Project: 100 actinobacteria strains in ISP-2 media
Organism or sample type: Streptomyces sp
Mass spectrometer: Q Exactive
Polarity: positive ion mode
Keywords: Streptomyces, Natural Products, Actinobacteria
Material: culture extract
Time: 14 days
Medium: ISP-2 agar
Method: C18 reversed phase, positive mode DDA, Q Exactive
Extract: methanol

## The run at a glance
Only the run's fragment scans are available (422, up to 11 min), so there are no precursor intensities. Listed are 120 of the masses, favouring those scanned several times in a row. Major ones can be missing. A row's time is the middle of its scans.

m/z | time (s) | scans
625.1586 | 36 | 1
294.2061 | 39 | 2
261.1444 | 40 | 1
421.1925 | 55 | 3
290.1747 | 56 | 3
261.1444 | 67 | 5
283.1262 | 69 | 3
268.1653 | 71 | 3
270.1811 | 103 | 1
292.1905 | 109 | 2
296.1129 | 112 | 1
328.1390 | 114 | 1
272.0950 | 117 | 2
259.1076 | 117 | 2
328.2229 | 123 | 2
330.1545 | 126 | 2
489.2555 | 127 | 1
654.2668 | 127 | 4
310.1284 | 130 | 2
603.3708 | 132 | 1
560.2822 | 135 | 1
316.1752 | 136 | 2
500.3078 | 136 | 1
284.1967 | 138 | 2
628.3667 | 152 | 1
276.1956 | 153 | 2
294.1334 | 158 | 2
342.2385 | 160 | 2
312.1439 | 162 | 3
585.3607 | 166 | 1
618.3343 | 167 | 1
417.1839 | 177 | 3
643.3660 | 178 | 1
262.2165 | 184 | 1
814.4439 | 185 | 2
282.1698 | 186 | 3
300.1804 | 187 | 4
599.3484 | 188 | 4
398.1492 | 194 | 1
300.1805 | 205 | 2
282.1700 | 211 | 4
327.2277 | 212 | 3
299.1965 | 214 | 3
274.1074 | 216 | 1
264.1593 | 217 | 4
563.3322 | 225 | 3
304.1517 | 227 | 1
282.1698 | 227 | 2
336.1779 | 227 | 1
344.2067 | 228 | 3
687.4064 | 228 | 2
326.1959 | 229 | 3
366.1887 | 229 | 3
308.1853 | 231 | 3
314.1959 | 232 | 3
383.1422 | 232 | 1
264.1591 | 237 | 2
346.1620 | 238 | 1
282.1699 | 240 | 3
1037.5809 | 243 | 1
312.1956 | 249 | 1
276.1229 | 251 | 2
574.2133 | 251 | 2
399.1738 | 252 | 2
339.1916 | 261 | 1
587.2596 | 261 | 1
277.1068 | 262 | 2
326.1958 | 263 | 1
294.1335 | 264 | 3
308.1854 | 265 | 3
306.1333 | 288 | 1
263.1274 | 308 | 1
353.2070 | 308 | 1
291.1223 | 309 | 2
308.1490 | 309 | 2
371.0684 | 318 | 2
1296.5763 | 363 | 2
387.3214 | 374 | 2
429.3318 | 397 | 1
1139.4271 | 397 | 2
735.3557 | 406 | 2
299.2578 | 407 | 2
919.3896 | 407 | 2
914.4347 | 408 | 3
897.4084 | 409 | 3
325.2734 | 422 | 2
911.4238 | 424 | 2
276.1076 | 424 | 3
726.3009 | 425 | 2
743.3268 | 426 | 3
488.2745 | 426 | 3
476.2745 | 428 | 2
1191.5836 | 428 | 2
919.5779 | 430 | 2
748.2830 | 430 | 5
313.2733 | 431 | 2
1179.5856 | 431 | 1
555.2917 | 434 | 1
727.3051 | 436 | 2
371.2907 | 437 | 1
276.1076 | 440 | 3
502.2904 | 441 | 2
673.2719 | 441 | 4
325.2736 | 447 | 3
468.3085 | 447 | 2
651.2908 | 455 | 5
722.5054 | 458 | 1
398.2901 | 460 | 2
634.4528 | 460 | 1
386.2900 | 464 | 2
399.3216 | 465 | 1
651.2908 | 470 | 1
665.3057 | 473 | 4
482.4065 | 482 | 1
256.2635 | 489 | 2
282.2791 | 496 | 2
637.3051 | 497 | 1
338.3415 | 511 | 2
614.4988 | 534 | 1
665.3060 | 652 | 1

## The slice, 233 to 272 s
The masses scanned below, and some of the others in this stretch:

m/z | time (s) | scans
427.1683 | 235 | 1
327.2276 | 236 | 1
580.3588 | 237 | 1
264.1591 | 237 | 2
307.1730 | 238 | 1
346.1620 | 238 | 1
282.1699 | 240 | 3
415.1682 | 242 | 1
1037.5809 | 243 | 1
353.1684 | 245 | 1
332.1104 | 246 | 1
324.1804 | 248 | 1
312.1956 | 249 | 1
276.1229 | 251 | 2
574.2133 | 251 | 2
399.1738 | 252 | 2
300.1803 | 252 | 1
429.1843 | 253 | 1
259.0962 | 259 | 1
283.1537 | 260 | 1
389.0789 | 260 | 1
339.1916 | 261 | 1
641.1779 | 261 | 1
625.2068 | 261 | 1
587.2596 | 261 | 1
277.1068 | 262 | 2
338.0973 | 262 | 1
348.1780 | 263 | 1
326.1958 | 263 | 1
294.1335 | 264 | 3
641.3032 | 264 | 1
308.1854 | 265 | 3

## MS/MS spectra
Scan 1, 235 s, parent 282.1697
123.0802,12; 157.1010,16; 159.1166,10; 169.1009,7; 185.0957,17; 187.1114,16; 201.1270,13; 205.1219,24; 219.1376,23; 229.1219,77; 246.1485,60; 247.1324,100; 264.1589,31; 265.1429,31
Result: C15H23NO4, seen as [M+H]+. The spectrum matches Cycloheximide, CC1CC(C)C(=O)C(C(O)CC2CC(=O)NC(=O)C2)C1 (MSI level 2).
Peak formulas, by exact mass:
- 265.1429 = C15H21O4+ (NH3 lost)
- 264.1589 = C15H22NO3+ (H2O lost)
- 247.1324 = C15H19O3+ (H2O + NH3 lost)
- 246.1485 = C15H20NO2+ (2 H2O lost)
- 229.1219 = C15H17O2+ (2 H2O + NH3 lost)
- 219.1376 = C14H19O2+ (CH5NO2 lost)
- 205.1219 = C13H17O2+ (C2H7NO2 lost)
- 201.1270 = C14H17O+
- 187.1114 = C13H15O+
- 185.0957 = C13H13O+
- 169.1009 = C13H13+
- 159.1166 = C12H15+ (C3H9NO4 lost)
- 157.1010 = C12H13+
- 123.0802 = C8H11O+ (C7H13NO3 lost)

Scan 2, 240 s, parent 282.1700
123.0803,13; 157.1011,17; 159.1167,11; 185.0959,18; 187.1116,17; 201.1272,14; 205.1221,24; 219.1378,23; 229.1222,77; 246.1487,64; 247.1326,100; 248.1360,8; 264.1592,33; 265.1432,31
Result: [M+H]+, C15H23NO4, CC1CC(C)C(=O)C(C(O)CC2CC(=O)NC(=O)C2)C1, Cycloheximide [level 2].
Peak formulas, by exact mass:
- 265.1432 = C15H21O4+ (NH3 lost)
- 264.1592 = C15H22NO3+ (H2O lost)
- 247.1326 = C15H19O3+ (H2O + NH3 lost)
- 246.1487 = C15H20NO2+ (2 H2O lost)
- 229.1222 = C15H17O2+ (2 H2O + NH3 lost)
- 219.1378 = C14H19O2+ (CH5NO2 lost)
- 205.1221 = C13H17O2+ (C2H7NO2 lost)
- 201.1272 = C14H17O+
- 187.1116 = C13H15O+
- 185.0959 = C13H13O+
- 159.1167 = C12H15+ (C3H9NO4 lost)
- 157.1011 = C12H13+
- 123.0803 = C8H11O+ (C7H13NO3 lost)

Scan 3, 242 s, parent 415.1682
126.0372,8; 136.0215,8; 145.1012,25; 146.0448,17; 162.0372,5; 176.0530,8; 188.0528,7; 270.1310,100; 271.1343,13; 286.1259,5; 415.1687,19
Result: C22H27N2O4S+; most likely C22H26N2O4S as [M+H]+. No structure assigned.
Peak formulas, by exact mass:
- 415.1687 = C22H27N2O4S+ precursor
- 286.1259 = C17H20NOS+ (C5H7NO3 lost)
- 270.1310 = C17H20NS+ (C5H7NO4 lost)
- 188.0528 = C11H10NS+
- 176.0530 = C10H10NS+
- 162.0372 = C9H8NS+
- 146.0448 = C5H8NO4+
- 145.1012 = C11H13+
- 136.0215 = C7H6NS+
- 126.0372 = C6H8NS+

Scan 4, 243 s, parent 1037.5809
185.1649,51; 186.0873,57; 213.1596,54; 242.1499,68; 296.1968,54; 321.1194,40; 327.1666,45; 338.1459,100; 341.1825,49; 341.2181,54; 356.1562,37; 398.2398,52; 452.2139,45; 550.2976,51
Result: Not annotated.

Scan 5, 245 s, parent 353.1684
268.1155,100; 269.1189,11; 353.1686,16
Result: Formula candidates: C21H25N2OS+, score 0.87. Top candidate: [M+H]+ of C21H24N2OS.

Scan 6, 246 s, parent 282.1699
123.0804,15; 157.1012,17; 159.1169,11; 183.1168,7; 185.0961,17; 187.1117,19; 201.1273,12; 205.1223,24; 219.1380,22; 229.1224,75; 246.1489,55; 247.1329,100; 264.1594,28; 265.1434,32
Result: Level 2: Cycloheximide | C15H23NO4 | [M+H]+ | CC1CC(C)C(=O)C(C(O)CC2CC(=O)NC(=O)C2)C1.
Peak formulas, by exact mass:
- 265.1434 = C15H21O4+ (NH3 lost)
- 264.1594 = C15H22NO3+ (H2O lost)
- 247.1329 = C15H19O3+ (H2O + NH3 lost)
- 246.1489 = C15H20NO2+ (2 H2O lost)
- 229.1224 = C15H17O2+ (2 H2O + NH3 lost)
- 219.1380 = C14H19O2+ (CH5NO2 lost)
- 205.1223 = C13H17O2+ (C2H7NO2 lost)
- 201.1273 = C14H17O+
- 187.1117 = C13H15O+
- 185.0961 = C13H13O+
- 183.1168 = C14H15+
- 159.1169 = C12H15+ (C3H9NO4 lost)
- 157.1012 = C12H13+
- 123.0804 = C8H11O+ (C7H13NO3 lost)

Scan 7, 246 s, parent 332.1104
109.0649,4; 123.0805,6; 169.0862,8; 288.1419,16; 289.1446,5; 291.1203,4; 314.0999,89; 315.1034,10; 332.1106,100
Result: Tentative composition C15H19NNaO6+.
Peak formulas, by exact mass:
- 332.1106 = C15H19NNaO6+ precursor
- 314.0999 = C15H17NNaO5+ (H2O lost)
- 169.0862 = C9H13O3+ (C6H6NNaO3 lost)
- 123.0805 = C8H11O+
- 109.0649 = C7H9O+

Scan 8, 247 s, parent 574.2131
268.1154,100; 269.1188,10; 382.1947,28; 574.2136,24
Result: Formula candidates: C26H40NO9S2+, score 0.21.

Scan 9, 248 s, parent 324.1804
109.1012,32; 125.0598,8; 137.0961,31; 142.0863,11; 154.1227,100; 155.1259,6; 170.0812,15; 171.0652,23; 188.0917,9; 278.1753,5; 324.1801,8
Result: Composition C17H26NO5+; not identified further.
Peak formulas, by exact mass:
- 324.1801 = C17H26NO5+ precursor
- 278.1753 = C16H24NO3+ (CH2O2 lost)
- 188.0917 = C8H14NO4+ (C9H12O lost)
- 171.0652 = C8H11O4+ (C9H15NO lost)
- 170.0812 = C8H12NO3+ (C9H14O2 lost)
- 154.1227 = C9H16NO+ (C8H10O4 lost)
- 142.0863 = C7H12NO2+ (C10H14O3 lost)
- 137.0961 = C9H13O+ (C8H13NO4 lost)
- 125.0598 = C7H9O2+ (C10H17NO3 lost)
- 109.1012 = C8H13+

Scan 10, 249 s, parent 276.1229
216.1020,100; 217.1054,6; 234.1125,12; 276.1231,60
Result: Composition C15H18NO4+; not identified further.
Peak formulas, by exact mass:
- 276.1231 = C15H18NO4+ precursor
- 234.1125 = C13H16NO3+ (C2H2O lost)
- 216.1020 = C13H14NO2+ (C2H4O2 lost)

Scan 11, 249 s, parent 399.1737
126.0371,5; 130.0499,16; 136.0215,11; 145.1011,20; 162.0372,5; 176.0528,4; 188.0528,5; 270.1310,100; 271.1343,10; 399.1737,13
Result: Neutral losses: C5H7NO3 to 270.1310. Formula candidates: C22H27N2O3S+, score 0.84. Top candidate: [M+H]+ of C22H26N2O3S. If C22H27N2O3S+: assigned product ions: 270.1310 C17H20NS+, 188.0528 C11H10NS+, 176.0528 C10H10NS+, 162.0372 C9H8NS+, 145.1011 C11H13+, 136.0215 C7H6NS+, 130.0499 C5H8NO3+, 126.0371 C6H8NS+.

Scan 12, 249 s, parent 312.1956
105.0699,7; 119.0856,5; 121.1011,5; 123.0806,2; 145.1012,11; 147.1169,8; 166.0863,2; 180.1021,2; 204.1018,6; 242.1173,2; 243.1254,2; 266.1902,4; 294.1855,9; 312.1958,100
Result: Composition C20H26NO2+; not identified further.
Peak formulas, by exact mass:
- 312.1958 = C20H26NO2+ precursor
- 294.1855 = C20H24NO+ (H2O lost)
- 266.1902 = C19H24N+ (CH2O2 lost)
- 243.1254 = C15H17NO2+•
- 242.1173 = C15H16NO2+ (C5H10 lost)
- 204.1018 = C12H14NO2+ (C8H12 lost)
- 180.1021 = C10H14NO2+ (C10H12 lost)
- 166.0863 = C9H12NO2+ (C11H14 lost)
- 147.1169 = C11H15+ (C9H11NO2 lost)
- 145.1012 = C11H13+ (C9H13NO2 lost)
- 123.0806 = C8H11O+ (C12H15NO lost)
- 121.1011 = C9H13+ (C11H13NO2 lost)
- 119.0856 = C9H11+ (C11H15NO2 lost)
- 105.0699 = C8H9+

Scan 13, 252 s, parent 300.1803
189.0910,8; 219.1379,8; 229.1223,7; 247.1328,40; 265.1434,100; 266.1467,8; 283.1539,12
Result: C15H26NO5+; most likely C15H22O5 as [M+NH4]+. No structure assigned.
Peak formulas, by exact mass:
- 283.1539 = C15H23O5+ (NH3 lost)
- 265.1434 = C15H21O4+ (H2O + NH3 lost)
- 247.1328 = C15H19O3+ (2 H2O + NH3 lost)
- 229.1223 = C15H17O2+
- 219.1379 = C14H19O2+
- 189.0910 = C12H13O2+

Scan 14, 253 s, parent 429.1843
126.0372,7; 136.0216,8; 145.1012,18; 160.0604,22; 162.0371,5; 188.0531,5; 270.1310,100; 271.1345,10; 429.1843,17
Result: Formula candidates: C23H29N2O4S+, score 0.77. Top candidate: [M+H]+ of C23H28N2O4S. If C23H29N2O4S+: assigned product ions: 270.1310 C17H20NS+, 188.0531 C11H10NS+, 162.0371 C9H8NS+, 160.0604 C6H10NO4+, 145.1012 C11H13+, 136.0216 C7H6NS+, 126.0372 C6H8NS+.

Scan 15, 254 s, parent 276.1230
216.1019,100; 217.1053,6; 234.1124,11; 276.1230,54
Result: Composition C15H18NO4+; not identified further.
Peak formulas, by exact mass:
- 276.1230 = C15H18NO4+ precursor
- 234.1124 = C13H16NO3+ (C2H2O lost)
- 216.1019 = C13H14NO2+ (C2H4O2 lost)

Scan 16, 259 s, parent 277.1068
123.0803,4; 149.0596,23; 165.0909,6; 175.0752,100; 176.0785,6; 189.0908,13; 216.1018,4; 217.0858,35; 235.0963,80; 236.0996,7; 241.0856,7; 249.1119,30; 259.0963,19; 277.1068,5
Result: Composition C15H17O5+; not identified further.
Peak formulas, by exact mass:
- 277.1068 = C15H17O5+ precursor
- 259.0963 = C15H15O4+ (H2O lost)
- 249.1119 = C14H17O4+ (CO lost)
- 241.0856 = C15H13O3+ (2 H2O lost)
- 235.0963 = C13H15O4+ (C2H2O lost)
- 217.0858 = C13H13O3+ (C2H4O2 lost)
- 189.0908 = C12H13O2+ (C3H4O3 lost)
- 175.0752 = C11H11O2+ (C4H6O3 lost)
- 165.0909 = C10H13O2+ (C5H4O3 lost)
- 149.0596 = C9H9O2+ (C6H8O3 lost)
- 123.0803 = C8H11O+ (C7H6O4 lost)

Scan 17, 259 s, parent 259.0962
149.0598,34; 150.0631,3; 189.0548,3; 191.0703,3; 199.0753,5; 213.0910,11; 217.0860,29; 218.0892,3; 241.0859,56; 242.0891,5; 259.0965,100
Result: Composition C15H15O4+; not identified further. May be an in-source fragment.
Peak formulas, by exact mass:
- 259.0965 = C15H15O4+ precursor
- 241.0859 = C15H13O3+ (H2O lost)
- 217.0860 = C13H13O3+ (C2H2O lost)
- 213.0910 = C14H13O2+ (CH2O2 lost)
- 199.0753 = C13H11O2+ (C2H4O2 lost)
- 191.0703 = C11H11O3+ (C4H4O lost)
- 189.0548 = C11H9O3+ (C4H6O lost)
- 149.0598 = C9H9O2+ (C6H6O2 lost)

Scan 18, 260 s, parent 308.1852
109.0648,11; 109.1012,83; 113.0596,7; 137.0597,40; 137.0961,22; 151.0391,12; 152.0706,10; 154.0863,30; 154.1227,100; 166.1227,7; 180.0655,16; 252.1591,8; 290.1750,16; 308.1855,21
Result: Composition C17H26NO4+; not identified further.
Peak formulas, by exact mass:
- 308.1855 = C17H26NO4+ precursor
- 290.1750 = C17H24NO3+ (H2O lost)
- 252.1591 = C14H22NO3+ (C3H4O lost)
- 180.0655 = C9H10NO3+ (C8H16O lost)
- 166.1227 = C10H16NO+ (C7H10O3 lost)
- 154.1227 = C9H16NO+ (C8H10O3 lost)
- 154.0863 = C8H12NO2+ (C9H14O2 lost)
- 152.0706 = C8H10NO2+ (C9H16O2 lost)
- 151.0391 = C8H7O3+ (C9H19NO lost)
- 137.0961 = C9H13O+ (C8H13NO3 lost)
- 137.0597 = C8H9O2+ (C9H17NO2 lost)
- 113.0596 = C6H9O2+ (C11H17NO2 lost)
- 109.1012 = C8H13+ (C9H13NO4 lost)
- 109.0648 = C7H9O+ (C10H17NO3 lost)

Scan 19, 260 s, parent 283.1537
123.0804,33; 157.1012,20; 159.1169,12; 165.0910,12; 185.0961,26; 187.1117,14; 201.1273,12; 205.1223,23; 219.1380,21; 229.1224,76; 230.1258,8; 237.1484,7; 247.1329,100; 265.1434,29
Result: Composition C15H23O5+; not identified further.
Peak formulas, by exact mass:
- 265.1434 = C15H21O4+ (H2O lost)
- 247.1329 = C15H19O3+ (2 H2O lost)
- 237.1484 = C14H21O3+ (CH2O2 lost)
- 229.1224 = C15H17O2+ (3 H2O lost)
- 219.1380 = C14H19O2+ (CH2O2 + H2O lost)
- 205.1223 = C13H17O2+ (C2H6O3 lost)
- 201.1273 = C14H17O+
- 187.1117 = C13H15O+
- 185.0961 = C13H13O+
- 165.0910 = C10H13O2+ (C5H10O3 lost)
- 159.1169 = C12H15+ (C3H8O5 lost)
- 157.1012 = C12H13+
- 123.0804 = C8H11O+ (C7H12O4 lost)

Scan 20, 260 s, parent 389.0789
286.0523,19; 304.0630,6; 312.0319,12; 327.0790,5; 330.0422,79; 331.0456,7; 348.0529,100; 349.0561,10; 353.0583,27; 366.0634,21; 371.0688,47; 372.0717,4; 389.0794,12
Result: Neutral losses: H2O to 371.0688, 2 H2O to 353.0583.

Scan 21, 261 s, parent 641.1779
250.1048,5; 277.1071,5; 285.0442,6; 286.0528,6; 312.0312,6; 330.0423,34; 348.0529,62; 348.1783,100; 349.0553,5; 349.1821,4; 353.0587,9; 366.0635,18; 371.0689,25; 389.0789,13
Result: Formula candidates: C22H33N4O18+, score 0.14.

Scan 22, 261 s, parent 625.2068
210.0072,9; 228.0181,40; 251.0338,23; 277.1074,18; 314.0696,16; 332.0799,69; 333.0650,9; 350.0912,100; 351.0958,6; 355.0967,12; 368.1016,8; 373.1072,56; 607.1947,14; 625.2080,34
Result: Ion C26H31F2N6O10+; neutral C26H30F2N6O10, RDBE 14; structure open.
Peak formulas, by exact mass:
- 625.2080 = C26H31F2N6O10+ precursor
- 607.1947 = C26H29F2N6O9+ (H2O lost)
- 368.1016 = C11H16F2N5O7+
- 350.0912 = C11H14F2N5O6+
- 314.0696 = C11H10F2N5O4+

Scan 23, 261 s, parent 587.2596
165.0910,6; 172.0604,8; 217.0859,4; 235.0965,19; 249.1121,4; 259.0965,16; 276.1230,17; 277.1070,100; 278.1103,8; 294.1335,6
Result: C30H39N2O10+; most likely C15H19NO5 as [2M+H]+. No structure assigned. Another ion of the same compound would help confirm this.
Peak formulas, by exact mass:
- 294.1335 = C15H20NO5+
- 277.1070 = C15H17O5+
- 276.1230 = C15H18NO4+
- 259.0965 = C15H15O4+
- 249.1121 = C14H17O4+
- 235.0965 = C13H15O4+
- 217.0859 = C13H13O3+
- 172.0604 = C7H10NO4+
- 165.0910 = C10H13O2+

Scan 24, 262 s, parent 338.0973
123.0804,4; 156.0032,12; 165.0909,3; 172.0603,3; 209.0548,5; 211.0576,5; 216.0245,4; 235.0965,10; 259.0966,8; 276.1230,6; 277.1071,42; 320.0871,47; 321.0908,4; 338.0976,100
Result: Appears at about the same time as scan 23, and together they fit one molecule, C15H19NO5, as [2M+H]+ there and [M+2Na-H]+ here. From this scan alone: Neutral losses: H2O to 320.0871, C5H7NO3 to 209.0548. Small ions: 123.0804 C8H11O+.

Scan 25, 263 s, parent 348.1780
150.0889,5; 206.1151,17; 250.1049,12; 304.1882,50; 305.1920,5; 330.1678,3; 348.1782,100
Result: C17H27NNaO5+; most likely C17H27NO5 as [M+Na]+. No structure assigned.
Peak formulas, by exact mass:
- 348.1782 = C17H27NNaO5+ precursor
- 330.1678 = C17H25NNaO4+ (H2O lost)
- 304.1882 = C16H27NNaO3+ (CO2 lost)
- 250.1049 = C11H17NNaO4+ (C6H10O lost)
- 206.1151 = C10H17NNaO2+ (C7H10O3 lost)
- 150.0889 = C7H13NNaO+ (C10H14O4 lost)

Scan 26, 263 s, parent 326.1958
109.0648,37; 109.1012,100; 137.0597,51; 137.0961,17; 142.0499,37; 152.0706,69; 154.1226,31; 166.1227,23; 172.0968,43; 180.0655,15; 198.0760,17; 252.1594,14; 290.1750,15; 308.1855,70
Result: Comes out with scan 25, and together they fit one molecule, C17H27NO5, as [M+Na]+ there and [M+H]+ here. The ion is then C17H28NO5+.
Peak formulas, by exact mass:
- 308.1855 = C17H26NO4+ (H2O lost)
- 290.1750 = C17H24NO3+ (2 H2O lost)
- 252.1594 = C14H22NO3+ (C3H6O2 lost)
- 198.0760 = C9H12NO4+ (C8H16O lost)
- 180.0655 = C9H10NO3+ (C8H18O2 lost)
- 172.0968 = C8H14NO3+ (C9H14O2 lost)
- 166.1227 = C10H16NO+ (C7H12O4 lost)
- 154.1226 = C9H16NO+ (C8H12O4 lost)
- 152.0706 = C8H10NO2+ (C9H18O3 lost)
- 142.0499 = C6H8NO3+ (C11H20O2 lost)
- 137.0961 = C9H13O+ (C8H15NO4 lost)
- 137.0597 = C8H9O2+ (C9H19NO3 lost)
- 109.1012 = C8H13+
- 109.0648 = C7H9O+

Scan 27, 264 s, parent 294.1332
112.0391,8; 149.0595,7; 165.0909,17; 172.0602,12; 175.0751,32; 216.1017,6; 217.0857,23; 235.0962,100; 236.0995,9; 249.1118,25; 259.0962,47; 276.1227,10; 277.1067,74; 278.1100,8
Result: Tentatively Phenatic acid A, Cc1cc(C)c(O)c(C(=O)CC(CC(N)=O)CC(=O)O)c1 or a related isomer (C15H19NO5, [M+H]+).
Structure candidates for C15H19NO5 [M+H]+, most likely first:
- Phenatic acid A, Cc1cc(C)c(O)c(C(=O)CC(CC(N)=O)CC(=O)O)c1 (0.35)
- CC1CC(C)C(O)=C(C(=O)CC2CC(=O)NC(=O)C2)C1=O (0.05)
- something else (0.60)
Peak formulas, by exact mass:
- 277.1067 = C15H17O5+ (NH3 lost)
- 276.1227 = C15H18NO4+ (H2O lost)
- 259.0962 = C15H15O4+ (H2O + NH3 lost)
- 249.1118 = C14H17O4+ (CH3NO lost)
- 235.0962 = C13H15O4+ (C2H5NO lost)
- 217.0857 = C13H13O3+ (C2H7NO2 lost)
- 216.1017 = C13H14NO2+ (C2H6O3 lost)
- 175.0751 = C11H11O2+ (C4H9NO3 lost)
- 172.0602 = C7H10NO4+ (C8H10O lost)
- 165.0909 = C10H13O2+ (C5H7NO3 lost)
- 149.0595 = C9H9O2+ (C6H11NO3 lost)
- 112.0391 = C5H6NO2+ (C10H14O3 lost)

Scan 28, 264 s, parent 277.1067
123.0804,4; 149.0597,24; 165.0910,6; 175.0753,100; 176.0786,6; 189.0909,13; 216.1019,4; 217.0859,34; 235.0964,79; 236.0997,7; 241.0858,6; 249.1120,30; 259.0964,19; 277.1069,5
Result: Appears at about the same time as scan 27, and the two masses fit one molecule, C15H19NO5, as [M+H]+ there and [M+H-NH3]+ here. The ion is then C15H17O5+.
Peak formulas, by exact mass:
- 277.1069 = C15H17O5+ precursor
- 259.0964 = C15H15O4+ (H2O lost)
- 249.1120 = C14H17O4+ (CO lost)
- 241.0858 = C15H13O3+ (2 H2O lost)
- 235.0964 = C13H15O4+ (C2H2O lost)
- 217.0859 = C13H13O3+ (C2H4O2 lost)
- 189.0909 = C12H13O2+ (C3H4O3 lost)
- 175.0753 = C11H11O2+ (C4H6O3 lost)
- 165.0910 = C10H13O2+ (C5H4O3 lost)
- 149.0597 = C9H9O2+ (C6H8O3 lost)
- 123.0804 = C8H11O+ (C7H6O4 lost)

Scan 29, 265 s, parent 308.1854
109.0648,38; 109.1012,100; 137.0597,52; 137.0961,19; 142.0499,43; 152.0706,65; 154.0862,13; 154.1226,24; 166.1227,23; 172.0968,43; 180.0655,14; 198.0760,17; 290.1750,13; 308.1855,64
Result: Composition C17H26NO4+; not identified further.
Peak formulas, by exact mass:
- 308.1855 = C17H26NO4+ precursor
- 290.1750 = C17H24NO3+ (H2O lost)
- 198.0760 = C9H12NO4+ (C8H14 lost)
- 180.0655 = C9H10NO3+ (C8H16O lost)
- 172.0968 = C8H14NO3+ (C9H12O lost)
- 166.1227 = C10H16NO+ (C7H10O3 lost)
- 154.1226 = C9H16NO+ (C8H10O3 lost)
- 154.0862 = C8H12NO2+ (C9H14O2 lost)
- 152.0706 = C8H10NO2+ (C9H16O2 lost)
- 142.0499 = C6H8NO3+ (C11H18O lost)
- 137.0961 = C9H13O+ (C8H13NO3 lost)
- 137.0597 = C8H9O2+ (C9H17NO2 lost)
- 109.1012 = C8H13+ (C9H13NO4 lost)
- 109.0648 = C7H9O+ (C10H17NO3 lost)

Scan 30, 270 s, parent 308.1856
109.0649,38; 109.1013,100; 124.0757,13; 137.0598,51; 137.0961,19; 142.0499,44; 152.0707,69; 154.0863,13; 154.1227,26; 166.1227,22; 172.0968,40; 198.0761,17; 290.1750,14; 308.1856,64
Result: Composition C17H26NO4+; not identified further.
Structure candidates for C17H27NO5 [M+H-H2O]+, most likely first:
- Alpiniamide C, CCC=C(C)C(O)C(C)C(=O)NCC(=O)C(C)=CC(C)C(=O)O (0.11)
- something else (0.89)
Peak formulas, by exact mass:
- 308.1856 = C17H26NO4+ precursor
- 290.1750 = C17H24NO3+ (H2O lost)
- 198.0761 = C9H12NO4+ (C8H14 lost)
- 172.0968 = C8H14NO3+ (C9H12O lost)
- 166.1227 = C10H16NO+ (C7H10O3 lost)
- 154.1227 = C9H16NO+ (C8H10O3 lost)
- 154.0863 = C8H12NO2+ (C9H14O2 lost)
- 152.0707 = C8H10NO2+ (C9H16O2 lost)
- 142.0499 = C6H8NO3+ (C11H18O lost)
- 137.0961 = C9H13O+ (C8H13NO3 lost)
- 137.0598 = C8H9O2+ (C9H17NO2 lost)
- 124.0757 = C7H10NO+ (C10H16O3 lost)
- 109.1013 = C8H13+ (C9H13NO4 lost)
- 109.0649 = C7H9O+ (C10H17NO3 lost)

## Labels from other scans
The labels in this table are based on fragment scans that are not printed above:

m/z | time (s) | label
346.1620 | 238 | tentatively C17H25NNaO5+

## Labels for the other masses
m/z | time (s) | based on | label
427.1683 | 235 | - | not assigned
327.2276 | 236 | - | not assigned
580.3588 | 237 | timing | probably [2M+NH4]+ of the molecule that gives 282.1699 (putatively Cycloheximide)
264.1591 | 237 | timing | probably [M+H-H2O]+ of the molecule that gives 282.1699 (putatively Cycloheximide)
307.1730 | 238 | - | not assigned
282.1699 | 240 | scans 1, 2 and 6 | putatively Cycloheximide, C15H23NO4 [M+H]+
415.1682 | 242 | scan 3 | probably C22H26N2O4S [M+H]+
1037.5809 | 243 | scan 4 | not assigned
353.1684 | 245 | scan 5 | not assigned
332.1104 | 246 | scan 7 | tentatively C15H19NNaO6+
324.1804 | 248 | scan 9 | C17H26NO5+
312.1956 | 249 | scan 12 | C20H26NO2+
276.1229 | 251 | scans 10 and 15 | C15H18NO4+
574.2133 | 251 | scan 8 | not assigned
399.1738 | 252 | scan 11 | not assigned
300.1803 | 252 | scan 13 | probably C15H22O5 [M+NH4]+
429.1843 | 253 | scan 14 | not assigned
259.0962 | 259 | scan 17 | C15H15O4+
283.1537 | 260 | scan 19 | C15H23O5+
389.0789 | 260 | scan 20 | not assigned
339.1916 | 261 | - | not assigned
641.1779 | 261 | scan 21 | not assigned
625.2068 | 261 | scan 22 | C26H31F2N6O10+
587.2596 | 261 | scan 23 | probably C15H19NO5 [2M+H]+
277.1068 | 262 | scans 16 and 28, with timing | probably [M+H-NH3]+ of the molecule that gives 294.1335 (tentatively Phenatic acid A or an isomer)
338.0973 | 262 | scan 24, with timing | probably [M+2Na-H]+ of the molecule that gives 294.1335 (tentatively Phenatic acid A or an isomer)
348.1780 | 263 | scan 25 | probably C17H27NO5 [M+Na]+
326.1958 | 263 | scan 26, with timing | probably [M+H]+ of the molecule that gives 348.1780 (C17H27NO5)
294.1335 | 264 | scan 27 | tentatively Phenatic acid A or an isomer, C15H19NO5 [M+H]+
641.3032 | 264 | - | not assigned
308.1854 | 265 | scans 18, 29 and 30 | C17H26NO4+

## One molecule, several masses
- At 240 s, 3 masses probably come from one molecule, putatively Cycloheximide (C15H23NO4): 282.1699 [M+H]+, 264.1591 [M+H-H2O]+ and 580.3588 [2M+NH4]+.
- At 263 s, 2 masses probably come from one molecule, C17H27NO5: 348.1780 [M+Na]+ and 326.1958 [M+H]+.
- At 264 s, 3 masses probably come from one molecule, tentatively Phenatic acid A or an isomer (C15H19NO5): 294.1335 [M+H]+, 338.0973 [M+2Na-H]+ and 277.1068 [M+H-NH3]+.